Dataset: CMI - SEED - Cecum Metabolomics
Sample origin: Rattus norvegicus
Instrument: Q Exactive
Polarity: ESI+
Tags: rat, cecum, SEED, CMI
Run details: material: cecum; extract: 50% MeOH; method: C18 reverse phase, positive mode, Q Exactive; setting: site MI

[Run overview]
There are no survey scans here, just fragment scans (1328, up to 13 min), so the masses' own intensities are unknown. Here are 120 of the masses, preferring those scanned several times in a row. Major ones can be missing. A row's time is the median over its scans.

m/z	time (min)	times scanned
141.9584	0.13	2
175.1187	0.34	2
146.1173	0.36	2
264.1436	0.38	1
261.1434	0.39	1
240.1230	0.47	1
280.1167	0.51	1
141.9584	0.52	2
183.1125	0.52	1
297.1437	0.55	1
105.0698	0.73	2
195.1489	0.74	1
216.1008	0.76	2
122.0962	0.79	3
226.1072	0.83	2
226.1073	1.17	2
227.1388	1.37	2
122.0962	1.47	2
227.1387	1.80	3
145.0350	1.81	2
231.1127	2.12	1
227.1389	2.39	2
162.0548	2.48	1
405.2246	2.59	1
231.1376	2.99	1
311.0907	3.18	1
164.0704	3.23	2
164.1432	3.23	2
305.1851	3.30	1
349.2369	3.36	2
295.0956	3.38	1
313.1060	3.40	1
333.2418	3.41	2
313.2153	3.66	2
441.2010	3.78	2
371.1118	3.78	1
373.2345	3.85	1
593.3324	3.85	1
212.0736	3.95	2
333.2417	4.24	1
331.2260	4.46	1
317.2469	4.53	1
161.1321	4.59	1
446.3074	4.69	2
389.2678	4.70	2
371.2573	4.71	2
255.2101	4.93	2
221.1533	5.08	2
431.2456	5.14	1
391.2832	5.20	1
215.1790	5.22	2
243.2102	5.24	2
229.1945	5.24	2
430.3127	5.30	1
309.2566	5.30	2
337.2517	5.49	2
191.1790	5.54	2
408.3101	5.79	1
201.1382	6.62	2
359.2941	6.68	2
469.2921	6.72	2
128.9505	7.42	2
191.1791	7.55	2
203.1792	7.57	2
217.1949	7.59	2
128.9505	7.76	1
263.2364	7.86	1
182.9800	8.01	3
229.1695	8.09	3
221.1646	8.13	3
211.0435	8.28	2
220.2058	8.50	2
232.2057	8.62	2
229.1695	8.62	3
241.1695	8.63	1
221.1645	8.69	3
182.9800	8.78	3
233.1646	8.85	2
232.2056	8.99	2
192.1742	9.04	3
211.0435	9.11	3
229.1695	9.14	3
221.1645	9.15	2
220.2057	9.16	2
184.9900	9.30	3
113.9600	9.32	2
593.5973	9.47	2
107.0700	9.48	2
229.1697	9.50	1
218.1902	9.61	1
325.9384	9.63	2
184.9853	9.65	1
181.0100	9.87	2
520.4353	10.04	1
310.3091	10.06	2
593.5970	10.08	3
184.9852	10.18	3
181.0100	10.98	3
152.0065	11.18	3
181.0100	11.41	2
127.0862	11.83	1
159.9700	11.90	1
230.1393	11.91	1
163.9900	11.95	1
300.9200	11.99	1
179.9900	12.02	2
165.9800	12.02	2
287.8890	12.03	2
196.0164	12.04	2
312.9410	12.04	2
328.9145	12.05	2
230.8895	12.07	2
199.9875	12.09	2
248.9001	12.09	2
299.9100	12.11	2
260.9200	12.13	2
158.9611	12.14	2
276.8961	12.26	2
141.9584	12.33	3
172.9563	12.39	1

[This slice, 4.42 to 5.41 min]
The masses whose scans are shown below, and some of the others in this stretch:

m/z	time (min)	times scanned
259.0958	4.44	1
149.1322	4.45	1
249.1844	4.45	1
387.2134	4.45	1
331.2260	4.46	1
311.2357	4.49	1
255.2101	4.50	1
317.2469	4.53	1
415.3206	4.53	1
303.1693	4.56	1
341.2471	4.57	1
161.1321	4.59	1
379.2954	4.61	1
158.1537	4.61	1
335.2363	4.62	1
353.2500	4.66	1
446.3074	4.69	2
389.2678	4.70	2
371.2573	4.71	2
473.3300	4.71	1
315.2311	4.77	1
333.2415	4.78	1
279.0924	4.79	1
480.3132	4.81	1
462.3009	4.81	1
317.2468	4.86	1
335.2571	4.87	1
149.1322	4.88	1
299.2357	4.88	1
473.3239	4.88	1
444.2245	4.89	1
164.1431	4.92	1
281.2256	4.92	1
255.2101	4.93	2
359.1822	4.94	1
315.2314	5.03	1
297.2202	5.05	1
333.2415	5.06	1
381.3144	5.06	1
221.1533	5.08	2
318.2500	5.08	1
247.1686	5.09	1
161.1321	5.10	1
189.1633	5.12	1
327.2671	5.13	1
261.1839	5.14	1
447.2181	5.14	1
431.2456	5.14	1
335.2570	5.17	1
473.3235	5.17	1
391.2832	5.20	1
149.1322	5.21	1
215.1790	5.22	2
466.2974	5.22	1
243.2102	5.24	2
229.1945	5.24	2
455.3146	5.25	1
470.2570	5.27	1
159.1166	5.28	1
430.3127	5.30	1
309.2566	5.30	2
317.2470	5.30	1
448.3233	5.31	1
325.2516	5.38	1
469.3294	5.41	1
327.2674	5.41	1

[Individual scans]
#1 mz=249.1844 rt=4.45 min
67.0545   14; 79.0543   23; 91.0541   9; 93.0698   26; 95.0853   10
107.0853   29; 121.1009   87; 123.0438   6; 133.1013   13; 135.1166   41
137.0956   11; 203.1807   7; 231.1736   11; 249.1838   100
Ion formula C16H25O2+; adduct and structure open.
Peak formulas, by exact mass:
m/z 67.0545 C5H7+
m/z 79.0543 C6H7+
m/z 91.0541 C7H7+
m/z 93.0698 C7H9+
m/z 95.0853 C7H11+
m/z 107.0853 C8H11+
m/z 121.1009 C9H13+
m/z 123.0438 C7H7O2+
m/z 133.1013 C10H13+
m/z 135.1166 C10H15+
m/z 137.0956 C9H13O+
m/z 231.1736 C16H23O+
m/z 249.1838 C16H25O2+ (precursor)

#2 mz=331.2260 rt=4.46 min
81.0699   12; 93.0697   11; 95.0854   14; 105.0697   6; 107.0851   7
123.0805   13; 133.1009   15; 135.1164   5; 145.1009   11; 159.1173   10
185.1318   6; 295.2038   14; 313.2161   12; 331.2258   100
Ion formula C21H31O3+; adduct and structure open.
Peak formulas, by exact mass:
m/z 81.0699 C6H9+
m/z 93.0697 C7H9+
m/z 95.0854 C7H11+
m/z 105.0697 C8H9+
m/z 107.0851 C8H11+
m/z 123.0805 C8H11O+
m/z 133.1009 C10H13+
m/z 135.1164 C10H15+
m/z 145.1009 C11H13+
m/z 159.1173 C12H15+
m/z 185.1318 C14H17+
m/z 313.2161 C21H29O2+
m/z 331.2258 C21H31O3+ (precursor)
Possible structures (probability):
CC(=O)C1(O)CCC2C3CCC4CC(O)CCC4(C)C3C(=O)CC21C as [M+H-H2O]+ (0.15)
CC12CCC3C4CCC(=O)CC4CCC3C1CCC21CCC(=O)O1 as [M+H]+ (0.15)
CC12CC(=O)C3C(CCC4CC=CCC43C)C1CCC2C(=O)CO as [M+H]+ (0.05)
CC(=O)C12OC1CC1C3CCC4CC(=O)CCC4(C)C3CCC12C as [M+H]+ (0.04)
other (0.61)

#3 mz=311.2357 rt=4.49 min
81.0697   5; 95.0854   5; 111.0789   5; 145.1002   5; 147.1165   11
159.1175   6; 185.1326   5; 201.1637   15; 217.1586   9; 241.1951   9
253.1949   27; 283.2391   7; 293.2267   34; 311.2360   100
Ion formula C22H31O+; adduct and structure open.
Peak formulas, by exact mass:
m/z 81.0697 C6H9+
m/z 95.0854 C7H11+
m/z 145.1002 C11H13+
m/z 147.1165 C11H15+
m/z 159.1175 C12H15+
m/z 185.1326 C14H17+
m/z 201.1637 C15H21+
m/z 217.1586 C15H21O+
m/z 241.1951 C18H25+
m/z 253.1949 C19H25+
m/z 293.2267 C22H29+
m/z 311.2360 C22H31O+ (precursor)

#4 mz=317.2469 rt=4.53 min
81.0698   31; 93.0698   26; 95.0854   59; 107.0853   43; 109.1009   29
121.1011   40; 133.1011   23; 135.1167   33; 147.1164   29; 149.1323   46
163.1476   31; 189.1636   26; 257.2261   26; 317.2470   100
Ion formula C21H33O2+; adduct and structure open.
Peak formulas, by exact mass:
m/z 81.0698 C6H9+
m/z 93.0698 C7H9+
m/z 95.0854 C7H11+
m/z 107.0853 C8H11+
m/z 109.1009 C8H13+
m/z 121.1011 C9H13+
m/z 133.1011 C10H13+
m/z 135.1167 C10H15+
m/z 147.1164 C11H15+
m/z 149.1323 C11H17+
m/z 163.1476 C12H19+
m/z 189.1636 C14H21+
m/z 257.2261 C19H29+
m/z 317.2470 C21H33O2+ (precursor)

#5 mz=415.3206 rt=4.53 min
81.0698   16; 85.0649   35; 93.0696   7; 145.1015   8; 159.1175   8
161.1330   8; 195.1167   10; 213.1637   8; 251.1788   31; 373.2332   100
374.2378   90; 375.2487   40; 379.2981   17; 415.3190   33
Best ion formula, uncertain: C27H43O3+. A better scan would help confirm this. Much of the strong signal is not assigned to this ion.

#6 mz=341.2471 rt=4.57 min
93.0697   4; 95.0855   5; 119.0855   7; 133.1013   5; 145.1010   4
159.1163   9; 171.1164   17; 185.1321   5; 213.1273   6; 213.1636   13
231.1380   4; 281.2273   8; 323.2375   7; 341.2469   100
Ion formula C23H33O2+; adduct and structure open.
Peak formulas, by exact mass:
m/z 93.0697 C7H9+
m/z 95.0855 C7H11+
m/z 119.0855 C9H11+
m/z 133.1013 C10H13+
m/z 145.1010 C11H13+
m/z 159.1163 C12H15+
m/z 171.1164 C13H15+
m/z 185.1321 C14H17+
m/z 213.1273 C15H17O+
m/z 213.1636 C16H21+
m/z 231.1380 C15H19O2+
m/z 341.2469 C23H33O2+ (precursor)

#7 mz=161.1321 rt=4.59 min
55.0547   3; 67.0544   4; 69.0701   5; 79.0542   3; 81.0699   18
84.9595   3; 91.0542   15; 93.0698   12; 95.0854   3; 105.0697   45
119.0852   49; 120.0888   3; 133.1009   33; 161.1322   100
Ion formula C12H17+; adduct and structure open.
Peak formulas, by exact mass:
m/z 55.0547 C4H7+
m/z 67.0544 C5H7+
m/z 69.0701 C5H9+
m/z 79.0542 C6H7+
m/z 81.0699 C6H9+
m/z 91.0542 C7H7+
m/z 93.0698 C7H9+
m/z 95.0854 C7H11+
m/z 105.0697 C8H9+
m/z 119.0852 C9H11+
m/z 133.1009 C10H13+
m/z 161.1322 C12H17+ (precursor)

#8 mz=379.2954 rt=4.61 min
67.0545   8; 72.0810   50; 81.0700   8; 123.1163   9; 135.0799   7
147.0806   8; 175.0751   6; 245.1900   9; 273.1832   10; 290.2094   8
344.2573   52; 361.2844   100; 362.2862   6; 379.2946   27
Likely formula C22H38N2O3 ([M+H]+, ion C22H39N2O3+).
Peak formulas, by exact mass:
m/z 67.0545 C5H7+
m/z 72.0810 C4H10N+
m/z 81.0700 C6H9+
m/z 123.1163 C9H15+
m/z 135.0799 C9H11O+
m/z 147.0806 C10H11O+
m/z 175.0751 C11H11O2+
m/z 245.1900 C17H25O+
m/z 344.2573 C22H34NO2+
m/z 361.2844 C22H37N2O2+
m/z 379.2946 C22H39N2O3+ (precursor)

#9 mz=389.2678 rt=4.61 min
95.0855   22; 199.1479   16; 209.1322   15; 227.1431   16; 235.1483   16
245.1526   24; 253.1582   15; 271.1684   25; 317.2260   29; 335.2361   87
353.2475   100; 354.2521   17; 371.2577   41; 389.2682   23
Ion formula C24H37O4+; adduct and structure open.
Peak formulas, by exact mass:
m/z 95.0855 C7H11+
m/z 199.1479 C15H19+
m/z 209.1322 C16H17+
m/z 227.1431 C16H19O+
m/z 245.1526 C16H21O2+
m/z 271.1684 C18H23O2+
m/z 317.2260 C24H29+
m/z 335.2361 C24H31O+
m/z 353.2475 C24H33O2+
m/z 371.2577 C24H35O3+
m/z 389.2682 C24H37O4+ (precursor)

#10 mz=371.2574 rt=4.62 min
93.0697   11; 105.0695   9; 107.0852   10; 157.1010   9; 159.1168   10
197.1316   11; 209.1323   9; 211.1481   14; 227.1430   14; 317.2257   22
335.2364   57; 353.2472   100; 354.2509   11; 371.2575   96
Ion formula C24H35O3+; adduct and structure open.
Peak formulas, by exact mass:
m/z 93.0697 C7H9+
m/z 105.0695 C8H9+
m/z 107.0852 C8H11+
m/z 157.1010 C12H13+
m/z 159.1168 C12H15+
m/z 197.1316 C15H17+
m/z 209.1323 C16H17+
m/z 211.1481 C16H19+
m/z 227.1430 C16H19O+
m/z 317.2257 C24H29+
m/z 335.2364 C24H31O+
m/z 353.2472 C24H33O2+
m/z 371.2575 C24H35O3+ (precursor)

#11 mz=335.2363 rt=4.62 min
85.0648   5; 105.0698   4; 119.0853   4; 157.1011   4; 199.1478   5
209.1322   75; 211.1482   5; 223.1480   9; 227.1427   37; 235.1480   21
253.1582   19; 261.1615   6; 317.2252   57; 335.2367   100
Best ion formula, uncertain: C24H31O+. May be an in-source fragment.
Peak formulas, by exact mass:
m/z 85.0648 C5H9O+
m/z 105.0698 C8H9+
m/z 119.0853 C9H11+
m/z 157.1011 C12H13+
m/z 199.1478 C15H19+
m/z 209.1322 C16H17+
m/z 211.1482 C16H19+
m/z 223.1480 C17H19+
m/z 227.1427 C16H19O+
m/z 235.1480 C18H19+
m/z 253.1582 C18H21O+
m/z 317.2252 C24H29+
m/z 335.2367 C24H31O+ (precursor)

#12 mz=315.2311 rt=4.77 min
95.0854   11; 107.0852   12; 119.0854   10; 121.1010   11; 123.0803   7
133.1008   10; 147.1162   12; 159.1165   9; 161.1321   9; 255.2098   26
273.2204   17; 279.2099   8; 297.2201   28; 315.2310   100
Ion formula C21H31O2+; adduct and structure open.
Peak formulas, by exact mass:
m/z 95.0854 C7H11+
m/z 107.0852 C8H11+
m/z 119.0854 C9H11+
m/z 121.1010 C9H13+
m/z 123.0803 C8H11O+
m/z 133.1008 C10H13+
m/z 147.1162 C11H15+
m/z 159.1165 C12H15+
m/z 161.1321 C12H17+
m/z 255.2098 C19H27+
m/z 273.2204 C19H29O+
m/z 279.2099 C21H27+
m/z 297.2201 C21H29O+
m/z 315.2310 C21H31O2+ (precursor)

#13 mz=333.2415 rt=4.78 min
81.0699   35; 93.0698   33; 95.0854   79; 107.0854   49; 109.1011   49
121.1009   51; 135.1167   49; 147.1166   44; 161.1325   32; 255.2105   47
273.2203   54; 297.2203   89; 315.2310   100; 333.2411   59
Likely formula C21H32O3 ([M+H]+, ion C21H33O3+).
Peak formulas, by exact mass:
m/z 81.0699 C6H9+
m/z 93.0698 C7H9+
m/z 95.0854 C7H11+
m/z 107.0854 C8H11+
m/z 109.1011 C8H13+
m/z 121.1009 C9H13+
m/z 135.1167 C10H15+
m/z 147.1166 C11H15+
m/z 161.1325 C12H17+
m/z 255.2105 C19H27+
m/z 273.2203 C19H29O+
m/z 297.2203 C21H29O+
m/z 315.2310 C21H31O2+
m/z 333.2411 C21H33O3+ (precursor)
Possible structures for C21H32O3 [M+H]+ (probability):
Alfaxalone, CC(=O)C1CCC2C3CCC4CC(O)CCC4(C)C3C(=O)CC12C (0.24)
CC(=O)C1CCC2C3CCC4CCC(O)CC4(C)C3C(=O)CC12C (0.06)
CC(=O)C1CCC2C3CCC4CCCC(O)C4(C)C3C(=O)CC12C (0.05)
CC(=O)C1CCC2C3CCC4CC(O)C(=O)CC4(C)C3CCC12C (0.05)
CC(=O)C1CCC2(C)C(CCC3C4CCC(=O)OC4(C)CCC32)C1 (in silico) (0.03)
other (0.57)

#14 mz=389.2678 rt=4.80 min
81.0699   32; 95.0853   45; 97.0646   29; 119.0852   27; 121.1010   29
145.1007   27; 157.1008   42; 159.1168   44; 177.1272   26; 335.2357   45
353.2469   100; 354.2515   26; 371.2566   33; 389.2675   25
Ion formula C24H37O4+; adduct and structure open. Likely class: Steroids and steroid derivatives.
Peak formulas, by exact mass:
m/z 81.0699 C6H9+
m/z 95.0853 C7H11+
m/z 97.0646 C6H9O+
m/z 119.0852 C9H11+
m/z 121.1010 C9H13+
m/z 145.1007 C11H13+
m/z 157.1008 C12H13+
m/z 159.1168 C12H15+
m/z 177.1272 C12H17O+
m/z 335.2357 C24H31O+
m/z 353.2469 C24H33O2+
m/z 371.2566 C24H35O3+
m/z 389.2675 C24H37O4+ (precursor)

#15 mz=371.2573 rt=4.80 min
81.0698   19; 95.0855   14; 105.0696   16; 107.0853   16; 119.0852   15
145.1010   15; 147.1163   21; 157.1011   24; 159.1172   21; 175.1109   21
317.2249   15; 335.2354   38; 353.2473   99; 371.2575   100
Ion formula C24H35O3+; adduct and structure open.
Peak formulas, by exact mass:
m/z 81.0698 C6H9+
m/z 95.0855 C7H11+
m/z 105.0696 C8H9+
m/z 107.0853 C8H11+
m/z 119.0852 C9H11+
m/z 145.1010 C11H13+
m/z 147.1163 C11H15+
m/z 157.1011 C12H13+
m/z 159.1172 C12H15+
m/z 175.1109 C12H15O+
m/z 317.2249 C24H29+
m/z 335.2354 C24H31O+
m/z 353.2473 C24H33O2+
m/z 371.2575 C24H35O3+ (precursor)

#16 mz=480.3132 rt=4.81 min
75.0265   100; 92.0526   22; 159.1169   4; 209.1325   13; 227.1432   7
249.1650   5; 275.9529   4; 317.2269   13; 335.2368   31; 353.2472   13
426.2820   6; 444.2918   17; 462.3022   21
Ion formula C27H46NO4S+; adduct and structure open.
Peak formulas, by exact mass:
m/z 75.0265 C3H7S+
m/z 92.0526 C3H10NS+
m/z 159.1169 C12H15+
m/z 209.1325 C16H17+
m/z 227.1432 C16H19O+
m/z 317.2269 C24H29+
m/z 335.2368 C24H31O+
m/z 353.2472 C24H33O2+
m/z 426.2820 C27H40NOS+
m/z 444.2918 C27H42NO2S+
m/z 462.3022 C27H44NO3S+

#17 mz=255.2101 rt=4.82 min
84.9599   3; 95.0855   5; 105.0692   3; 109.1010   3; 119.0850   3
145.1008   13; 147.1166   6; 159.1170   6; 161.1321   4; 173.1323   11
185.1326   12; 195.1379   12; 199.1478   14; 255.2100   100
Ion formula C19H27+; adduct and structure open.
Peak formulas, by exact mass:
m/z 95.0855 C7H11+
m/z 105.0692 C8H9+
m/z 109.1010 C8H13+
m/z 119.0850 C9H11+
m/z 145.1008 C11H13+
m/z 147.1166 C11H15+
m/z 159.1170 C12H15+
m/z 161.1321 C12H17+
m/z 173.1323 C13H17+
m/z 185.1326 C14H17+
m/z 199.1478 C15H19+
m/z 255.2100 C19H27+ (precursor)

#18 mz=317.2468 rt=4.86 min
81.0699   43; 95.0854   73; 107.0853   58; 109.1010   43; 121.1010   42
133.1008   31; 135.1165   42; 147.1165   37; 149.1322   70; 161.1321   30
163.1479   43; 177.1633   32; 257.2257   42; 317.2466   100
Level 3: related to the [M+H-H2O]+ ion of Lithocholic acid, CC(CCC(=O)O)C1CCC2C3CCC4CC(O)CCC4(C)C3CCC12C, with -C3H6 (-42.0470 Da). Ion formula C21H33O2+. The formula is firmer than the structure.
Peak formulas, by exact mass:
m/z 81.0699 C6H9+
m/z 95.0854 C7H11+
m/z 107.0853 C8H11+
m/z 109.1010 C8H13+
m/z 121.1010 C9H13+
m/z 133.1008 C10H13+
m/z 135.1165 C10H15+
m/z 147.1165 C11H15+
m/z 149.1322 C11H17+
m/z 161.1321 C12H17+
m/z 163.1479 C12H19+
m/z 177.1633 C13H21+
m/z 317.2466 C21H33O2+ (precursor)

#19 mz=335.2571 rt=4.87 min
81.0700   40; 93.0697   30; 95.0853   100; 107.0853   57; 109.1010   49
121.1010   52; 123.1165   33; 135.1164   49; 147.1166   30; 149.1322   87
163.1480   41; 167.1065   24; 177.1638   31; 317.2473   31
Ion formula C21H35O3+; adduct and structure open.
Peak formulas, by exact mass:
m/z 81.0700 C6H9+
m/z 93.0697 C7H9+
m/z 95.0853 C7H11+
m/z 107.0853 C8H11+
m/z 109.1010 C8H13+
m/z 121.1010 C9H13+
m/z 123.1165 C9H15+
m/z 135.1164 C10H15+
m/z 147.1166 C11H15+
m/z 149.1322 C11H17+
m/z 163.1480 C12H19+
m/z 167.1065 C10H15O2+
m/z 177.1638 C13H21+
m/z 317.2473 C21H33O2+

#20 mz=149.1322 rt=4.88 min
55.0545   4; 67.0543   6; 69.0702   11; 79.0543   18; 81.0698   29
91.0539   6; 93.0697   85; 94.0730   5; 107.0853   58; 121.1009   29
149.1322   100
Ion formula C11H17+; adduct and structure open.
Peak formulas, by exact mass:
m/z 55.0545 C4H7+
m/z 67.0543 C5H7+
m/z 69.0702 C5H9+
m/z 79.0543 C6H7+
m/z 81.0698 C6H9+
m/z 91.0539 C7H7+
m/z 93.0697 C7H9+
m/z 107.0853 C8H11+
m/z 121.1009 C9H13+
m/z 149.1322 C11H17+ (precursor)

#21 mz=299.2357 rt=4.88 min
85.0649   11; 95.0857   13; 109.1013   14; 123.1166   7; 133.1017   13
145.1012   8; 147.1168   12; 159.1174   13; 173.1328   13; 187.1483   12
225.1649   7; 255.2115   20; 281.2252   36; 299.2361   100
Ion formula C21H31O+; adduct and structure open.
Peak formulas, by exact mass:
m/z 85.0649 C5H9O+
m/z 95.0857 C7H11+
m/z 109.1013 C8H13+
m/z 123.1166 C9H15+
m/z 133.1017 C10H13+
m/z 145.1012 C11H13+
m/z 147.1168 C11H15+
m/z 159.1174 C12H15+
m/z 173.1328 C13H17+
m/z 187.1483 C14H19+
m/z 281.2252 C21H29+
m/z 299.2361 C21H31O+ (precursor)
Possible structures for C21H32O2 [M+H-H2O]+ (probability):
5beta-pregnan-3,20-dione, CC(=O)C1CCC2C3CCC4CC(=O)CCC4(C)C3CCC12C (0.21)
CC(=O)C1CCC2C3CC=C4CCCCC4(C)C3C(O)CC12C (0.07)
CC(=O)C1CCC2C3CCC4CC=CCC4(C)C3CC(O)C12C (in silico) (0.03)
other (0.69)

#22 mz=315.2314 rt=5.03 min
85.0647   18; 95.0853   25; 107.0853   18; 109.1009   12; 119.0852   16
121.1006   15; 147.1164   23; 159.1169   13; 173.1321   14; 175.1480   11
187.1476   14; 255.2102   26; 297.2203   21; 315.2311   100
Ion formula C21H31O2+; adduct and structure open.
Peak formulas, by exact mass:
m/z 85.0647 C5H9O+
m/z 95.0853 C7H11+
m/z 107.0853 C8H11+
m/z 109.1009 C8H13+
m/z 119.0852 C9H11+
m/z 121.1006 C9H13+
m/z 147.1164 C11H15+
m/z 159.1169 C12H15+
m/z 173.1321 C13H17+
m/z 175.1480 C13H19+
m/z 187.1476 C14H19+
m/z 255.2102 C19H27+
m/z 297.2203 C21H29O+
m/z 315.2311 C21H31O2+ (precursor)

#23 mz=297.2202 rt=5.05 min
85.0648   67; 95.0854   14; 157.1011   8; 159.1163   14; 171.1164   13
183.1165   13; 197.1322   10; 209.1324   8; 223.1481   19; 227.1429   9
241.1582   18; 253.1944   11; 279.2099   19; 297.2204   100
Ion formula C21H29O+; adduct and structure open.
Peak formulas, by exact mass:
m/z 85.0648 C5H9O+
m/z 95.0854 C7H11+
m/z 157.1011 C12H13+
m/z 159.1163 C12H15+
m/z 171.1164 C13H15+
m/z 183.1165 C14H15+
m/z 197.1322 C15H17+
m/z 209.1324 C16H17+
m/z 223.1481 C17H19+
m/z 227.1429 C16H19O+
m/z 241.1582 C17H21O+
m/z 253.1944 C19H25+
m/z 279.2099 C21H27+
m/z 297.2204 C21H29O+ (precursor)

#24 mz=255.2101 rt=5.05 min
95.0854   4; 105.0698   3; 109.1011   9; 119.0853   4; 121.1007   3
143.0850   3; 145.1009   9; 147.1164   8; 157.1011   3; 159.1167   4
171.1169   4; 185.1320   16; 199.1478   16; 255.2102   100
Ion formula C19H27+; adduct and structure open.
Peak formulas, by exact mass:
m/z 95.0854 C7H11+
m/z 105.0698 C8H9+
m/z 109.1011 C8H13+
m/z 119.0853 C9H11+
m/z 121.1007 C9H13+
m/z 143.0850 C11H11+
m/z 145.1009 C11H13+
m/z 147.1164 C11H15+
m/z 157.1011 C12H13+
m/z 159.1167 C12H15+
m/z 171.1169 C13H15+
m/z 185.1320 C14H17+
m/z 199.1478 C15H19+
m/z 255.2102 C19H27+ (precursor)

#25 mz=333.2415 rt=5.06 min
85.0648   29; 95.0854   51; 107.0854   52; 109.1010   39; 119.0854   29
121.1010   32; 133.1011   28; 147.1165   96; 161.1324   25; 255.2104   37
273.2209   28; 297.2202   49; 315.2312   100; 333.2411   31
Likely formula C21H32O3 ([M+H]+, ion C21H33O3+).
Peak formulas, by exact mass:
m/z 85.0648 C5H9O+
m/z 95.0854 C7H11+
m/z 107.0854 C8H11+
m/z 109.1010 C8H13+
m/z 119.0854 C9H11+
m/z 121.1010 C9H13+
m/z 133.1011 C10H13+
m/z 147.1165 C11H15+
m/z 161.1324 C12H17+
m/z 255.2104 C19H27+
m/z 273.2209 C19H29O+
m/z 297.2202 C21H29O+
m/z 315.2312 C21H31O2+
m/z 333.2411 C21H33O3+ (precursor)
Possible structures for C21H32O3 [M+H]+ (probability):
Alfaxalone, CC(=O)C1CCC2C3CCC4CC(O)CCC4(C)C3C(=O)CC12C (0.24)
CC(=O)C1CCC2C3CCC4CCC(O)CC4(C)C3C(=O)CC12C (0.06)
CC(=O)C1CCC2C3CCC4CCCC(O)C4(C)C3C(=O)CC12C (0.05)
CC(=O)C1CCC2C3CCC4CC(O)C(=O)CC4(C)C3CCC12C (0.05)
CC(=O)C1CCC2(C)C(CCC3C4CCC(=O)OC4(C)CCC32)C1 (in silico) (0.03)
other (0.57)

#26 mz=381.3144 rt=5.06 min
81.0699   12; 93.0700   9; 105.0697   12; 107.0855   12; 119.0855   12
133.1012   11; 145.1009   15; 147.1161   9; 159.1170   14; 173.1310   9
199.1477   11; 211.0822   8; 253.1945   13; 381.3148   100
Ion formula C27H41O+; adduct and structure open.
Peak formulas, by exact mass:
m/z 81.0699 C6H9+
m/z 93.0700 C7H9+
m/z 105.0697 C8H9+
m/z 107.0855 C8H11+
m/z 119.0855 C9H11+
m/z 133.1012 C10H13+
m/z 145.1009 C11H13+
m/z 147.1161 C11H15+
m/z 159.1170 C12H15+
m/z 199.1477 C15H19+
m/z 253.1945 C19H25+
m/z 381.3148 C27H41O+ (precursor)

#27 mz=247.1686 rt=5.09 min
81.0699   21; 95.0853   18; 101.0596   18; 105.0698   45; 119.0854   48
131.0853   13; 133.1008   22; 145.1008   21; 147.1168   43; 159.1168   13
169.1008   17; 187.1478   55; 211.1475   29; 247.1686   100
Ion formula C16H23O2+; adduct and structure open.
Peak formulas, by exact mass:
m/z 81.0699 C6H9+
m/z 95.0853 C7H11+
m/z 101.0596 C5H9O2+
m/z 105.0698 C8H9+
m/z 119.0854 C9H11+
m/z 131.0853 C10H11+
m/z 133.1008 C10H13+
m/z 145.1008 C11H13+
m/z 147.1168 C11H15+
m/z 159.1168 C12H15+
m/z 169.1008 C13H13+
m/z 187.1478 C14H19+
m/z 211.1475 C16H19+
m/z 247.1686 C16H23O2+ (precursor)

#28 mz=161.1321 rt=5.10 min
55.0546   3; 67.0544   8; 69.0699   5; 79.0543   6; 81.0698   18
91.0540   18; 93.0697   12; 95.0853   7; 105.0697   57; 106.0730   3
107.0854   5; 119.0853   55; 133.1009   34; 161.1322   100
Ion formula C12H17+; adduct and structure open.
Peak formulas, by exact mass:
m/z 55.0546 C4H7+
m/z 67.0544 C5H7+
m/z 69.0699 C5H9+
m/z 79.0543 C6H7+
m/z 81.0698 C6H9+
m/z 91.0540 C7H7+
m/z 93.0697 C7H9+
m/z 95.0853 C7H11+
m/z 105.0697 C8H9+
m/z 107.0854 C8H11+
m/z 119.0853 C9H11+
m/z 133.1009 C10H13+
m/z 161.1322 C12H17+ (precursor)

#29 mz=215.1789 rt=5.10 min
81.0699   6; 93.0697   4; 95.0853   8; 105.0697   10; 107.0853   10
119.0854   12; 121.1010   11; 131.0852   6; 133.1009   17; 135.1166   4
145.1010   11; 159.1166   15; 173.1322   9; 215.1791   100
Ion formula C16H23+; adduct and structure open.
Peak formulas, by exact mass:
m/z 81.0699 C6H9+
m/z 93.0697 C7H9+
m/z 95.0853 C7H11+
m/z 105.0697 C8H9+
m/z 107.0853 C8H11+
m/z 119.0854 C9H11+
m/z 121.1010 C9H13+
m/z 131.0852 C10H11+
m/z 133.1009 C10H13+
m/z 135.1166 C10H15+
m/z 145.1010 C11H13+
m/z 159.1166 C12H15+
m/z 173.1322 C13H17+
m/z 215.1791 C16H23+ (precursor)

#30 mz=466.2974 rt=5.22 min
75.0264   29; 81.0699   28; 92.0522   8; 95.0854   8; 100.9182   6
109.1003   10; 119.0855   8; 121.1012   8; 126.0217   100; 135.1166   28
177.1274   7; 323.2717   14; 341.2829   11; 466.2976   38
[M+H-H2O]+ of C26H45NO5S: Taurolithocholic acid, CC(CCC(=O)NCCS(=O)(=O)O)C1CCC2C3CCC4CC(O)CCC4(C)C3CCC12C, or an isomer much like it.
Peak formulas, by exact mass:
m/z 75.0264 C3H7S+
m/z 81.0699 C6H9+
m/z 92.0522 C3H10NS+
m/z 95.0854 C7H11+
m/z 109.1003 C8H13+
m/z 119.0855 C9H11+
m/z 121.1012 C9H13+
m/z 126.0217 C2H8NO3S+
m/z 135.1166 C10H15+
m/z 177.1274 C12H17O+
m/z 323.2717 C24H35+
m/z 341.2829 C24H37O+
m/z 466.2976 C26H44NO4S+ (precursor)
Possible structures for C26H45NO5S [M+H-H2O]+ (probability):
Taurolithocholic acid, CC(CCC(=O)NCCS(=O)(=O)O)C1CCC2C3CCC4CC(O)CCC4(C)C3CCC12C (0.39)
CC(CCC(=O)NCCS(=O)(=O)O)C1CCC2C3CCC4CC(O)CCC4(C)C3CC(C)C12 (0.03)
other (0.58)

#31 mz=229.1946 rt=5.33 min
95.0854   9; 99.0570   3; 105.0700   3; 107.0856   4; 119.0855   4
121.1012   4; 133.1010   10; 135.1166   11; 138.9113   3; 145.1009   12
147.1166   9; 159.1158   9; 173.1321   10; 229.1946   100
Ion formula C17H25+; adduct and structure open.
Peak formulas, by exact mass:
m/z 95.0854 C7H11+
m/z 105.0700 C8H9+
m/z 107.0856 C8H11+
m/z 119.0855 C9H11+
m/z 121.1012 C9H13+
m/z 133.1010 C10H13+
m/z 135.1166 C10H15+
m/z 145.1009 C11H13+
m/z 147.1166 C11H15+
m/z 159.1158 C12H15+
m/z 173.1321 C13H17+
m/z 229.1946 C17H25+ (precursor)

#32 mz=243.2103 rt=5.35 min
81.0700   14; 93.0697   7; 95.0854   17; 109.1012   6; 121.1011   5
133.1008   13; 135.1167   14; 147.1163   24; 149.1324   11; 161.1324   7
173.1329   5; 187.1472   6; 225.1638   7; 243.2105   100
Ion formula C18H27+; adduct and structure open.
Peak formulas, by exact mass:
m/z 81.0700 C6H9+
m/z 93.0697 C7H9+
m/z 95.0854 C7H11+
m/z 109.1012 C8H13+
m/z 121.1011 C9H13+
m/z 133.1008 C10H13+
m/z 135.1167 C10H15+
m/z 147.1163 C11H15+
m/z 149.1324 C11H17+
m/z 161.1324 C12H17+
m/z 173.1329 C13H17+
m/z 187.1472 C14H19+
m/z 243.2105 C18H27+ (precursor)

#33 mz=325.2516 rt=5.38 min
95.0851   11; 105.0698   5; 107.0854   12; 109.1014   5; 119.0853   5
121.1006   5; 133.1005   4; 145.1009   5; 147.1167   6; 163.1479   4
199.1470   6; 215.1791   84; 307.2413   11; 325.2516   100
Ion formula C23H33O+; adduct and structure open.
Peak formulas, by exact mass:
m/z 95.0851 C7H11+
m/z 105.0698 C8H9+
m/z 107.0854 C8H11+
m/z 109.1014 C8H13+
m/z 119.0853 C9H11+
m/z 121.1006 C9H13+
m/z 133.1005 C10H13+
m/z 145.1009 C11H13+
m/z 147.1167 C11H15+
m/z 163.1479 C12H19+
m/z 199.1470 C15H19+
m/z 215.1791 C16H23+
m/z 307.2413 C23H31+
m/z 325.2516 C23H33O+ (precursor)

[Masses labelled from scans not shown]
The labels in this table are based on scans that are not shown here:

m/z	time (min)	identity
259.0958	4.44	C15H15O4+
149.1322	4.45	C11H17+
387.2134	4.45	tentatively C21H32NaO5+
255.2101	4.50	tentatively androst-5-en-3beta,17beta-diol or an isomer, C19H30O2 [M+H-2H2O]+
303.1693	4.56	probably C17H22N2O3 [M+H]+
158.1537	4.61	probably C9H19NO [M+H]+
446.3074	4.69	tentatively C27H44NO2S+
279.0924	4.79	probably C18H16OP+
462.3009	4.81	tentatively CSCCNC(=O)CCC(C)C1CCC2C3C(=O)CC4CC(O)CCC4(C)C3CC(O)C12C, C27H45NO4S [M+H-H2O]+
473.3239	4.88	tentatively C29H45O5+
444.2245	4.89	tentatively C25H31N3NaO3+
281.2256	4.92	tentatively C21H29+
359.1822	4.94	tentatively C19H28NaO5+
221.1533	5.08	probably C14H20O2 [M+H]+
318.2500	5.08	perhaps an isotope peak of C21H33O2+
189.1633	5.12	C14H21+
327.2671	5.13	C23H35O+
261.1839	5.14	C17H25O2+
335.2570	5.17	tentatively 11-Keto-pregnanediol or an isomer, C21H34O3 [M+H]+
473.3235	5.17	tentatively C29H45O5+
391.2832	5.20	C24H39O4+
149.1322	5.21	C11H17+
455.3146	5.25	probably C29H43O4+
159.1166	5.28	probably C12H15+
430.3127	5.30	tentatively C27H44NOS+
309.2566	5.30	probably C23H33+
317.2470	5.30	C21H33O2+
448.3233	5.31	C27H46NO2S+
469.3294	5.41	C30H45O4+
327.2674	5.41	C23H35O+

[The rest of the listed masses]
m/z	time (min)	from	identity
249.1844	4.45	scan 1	C16H25O2+
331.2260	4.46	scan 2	C21H31O3+
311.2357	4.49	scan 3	C22H31O+
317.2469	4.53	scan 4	C21H33O2+
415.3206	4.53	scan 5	tentatively C27H43O3+ (the spectrum may be mixed)
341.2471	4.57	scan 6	C23H33O2+
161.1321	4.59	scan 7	C12H17+
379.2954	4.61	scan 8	probably C22H38N2O3 [M+H]+
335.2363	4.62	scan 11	tentatively C24H31O+
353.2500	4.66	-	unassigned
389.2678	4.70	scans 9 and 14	C24H37O4+
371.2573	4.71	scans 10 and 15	C24H35O3+
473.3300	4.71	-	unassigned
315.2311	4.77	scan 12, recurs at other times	C21H31O2+ (perhaps background, or a peak's tail)
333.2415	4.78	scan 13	probably C21H32O3 [M+H]+
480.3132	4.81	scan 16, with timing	probably [M+H]+ of the molecule that gives 462.3009 (C27H45NO4S)
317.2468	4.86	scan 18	C21H33O2+
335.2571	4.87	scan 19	C21H35O3+
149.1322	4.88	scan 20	C11H17+
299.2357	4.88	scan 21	C21H31O+
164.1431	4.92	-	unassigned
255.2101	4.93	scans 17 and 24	C19H27+
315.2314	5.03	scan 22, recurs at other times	C21H31O2+ (perhaps background, or a peak's tail)
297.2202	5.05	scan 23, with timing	probably [M+H-2H2O]+ of the molecule that gives 333.2415 (C21H32O3)
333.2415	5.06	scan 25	probably C21H32O3 [M+H]+
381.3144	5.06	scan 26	C27H41O+
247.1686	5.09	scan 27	C16H23O2+
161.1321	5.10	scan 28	C12H17+
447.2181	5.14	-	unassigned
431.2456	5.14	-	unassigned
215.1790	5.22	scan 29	C16H23+
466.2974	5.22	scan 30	Taurolithocholic acid or an isomer, C26H45NO5S [M+H-H2O]+
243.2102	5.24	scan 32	C18H27+
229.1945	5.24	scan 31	C17H25+
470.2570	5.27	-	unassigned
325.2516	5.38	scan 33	C23H33O+

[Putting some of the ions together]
- At 4.81 min, 2 masses probably come from one molecule, tentatively CSCCNC(=O)CCC(C)C1CCC2C3C(=O)CC4CC(O)CCC4(C)C3CC(O)C12C (C27H45NO4S): 462.3009 [M+H-H2O]+ and 480.3132 [M+H]+.
- At 5.06 min, 2 masses probably come from one molecule, C21H32O3: 333.2415 [M+H]+ and 297.2202 [M+H-2H2O]+.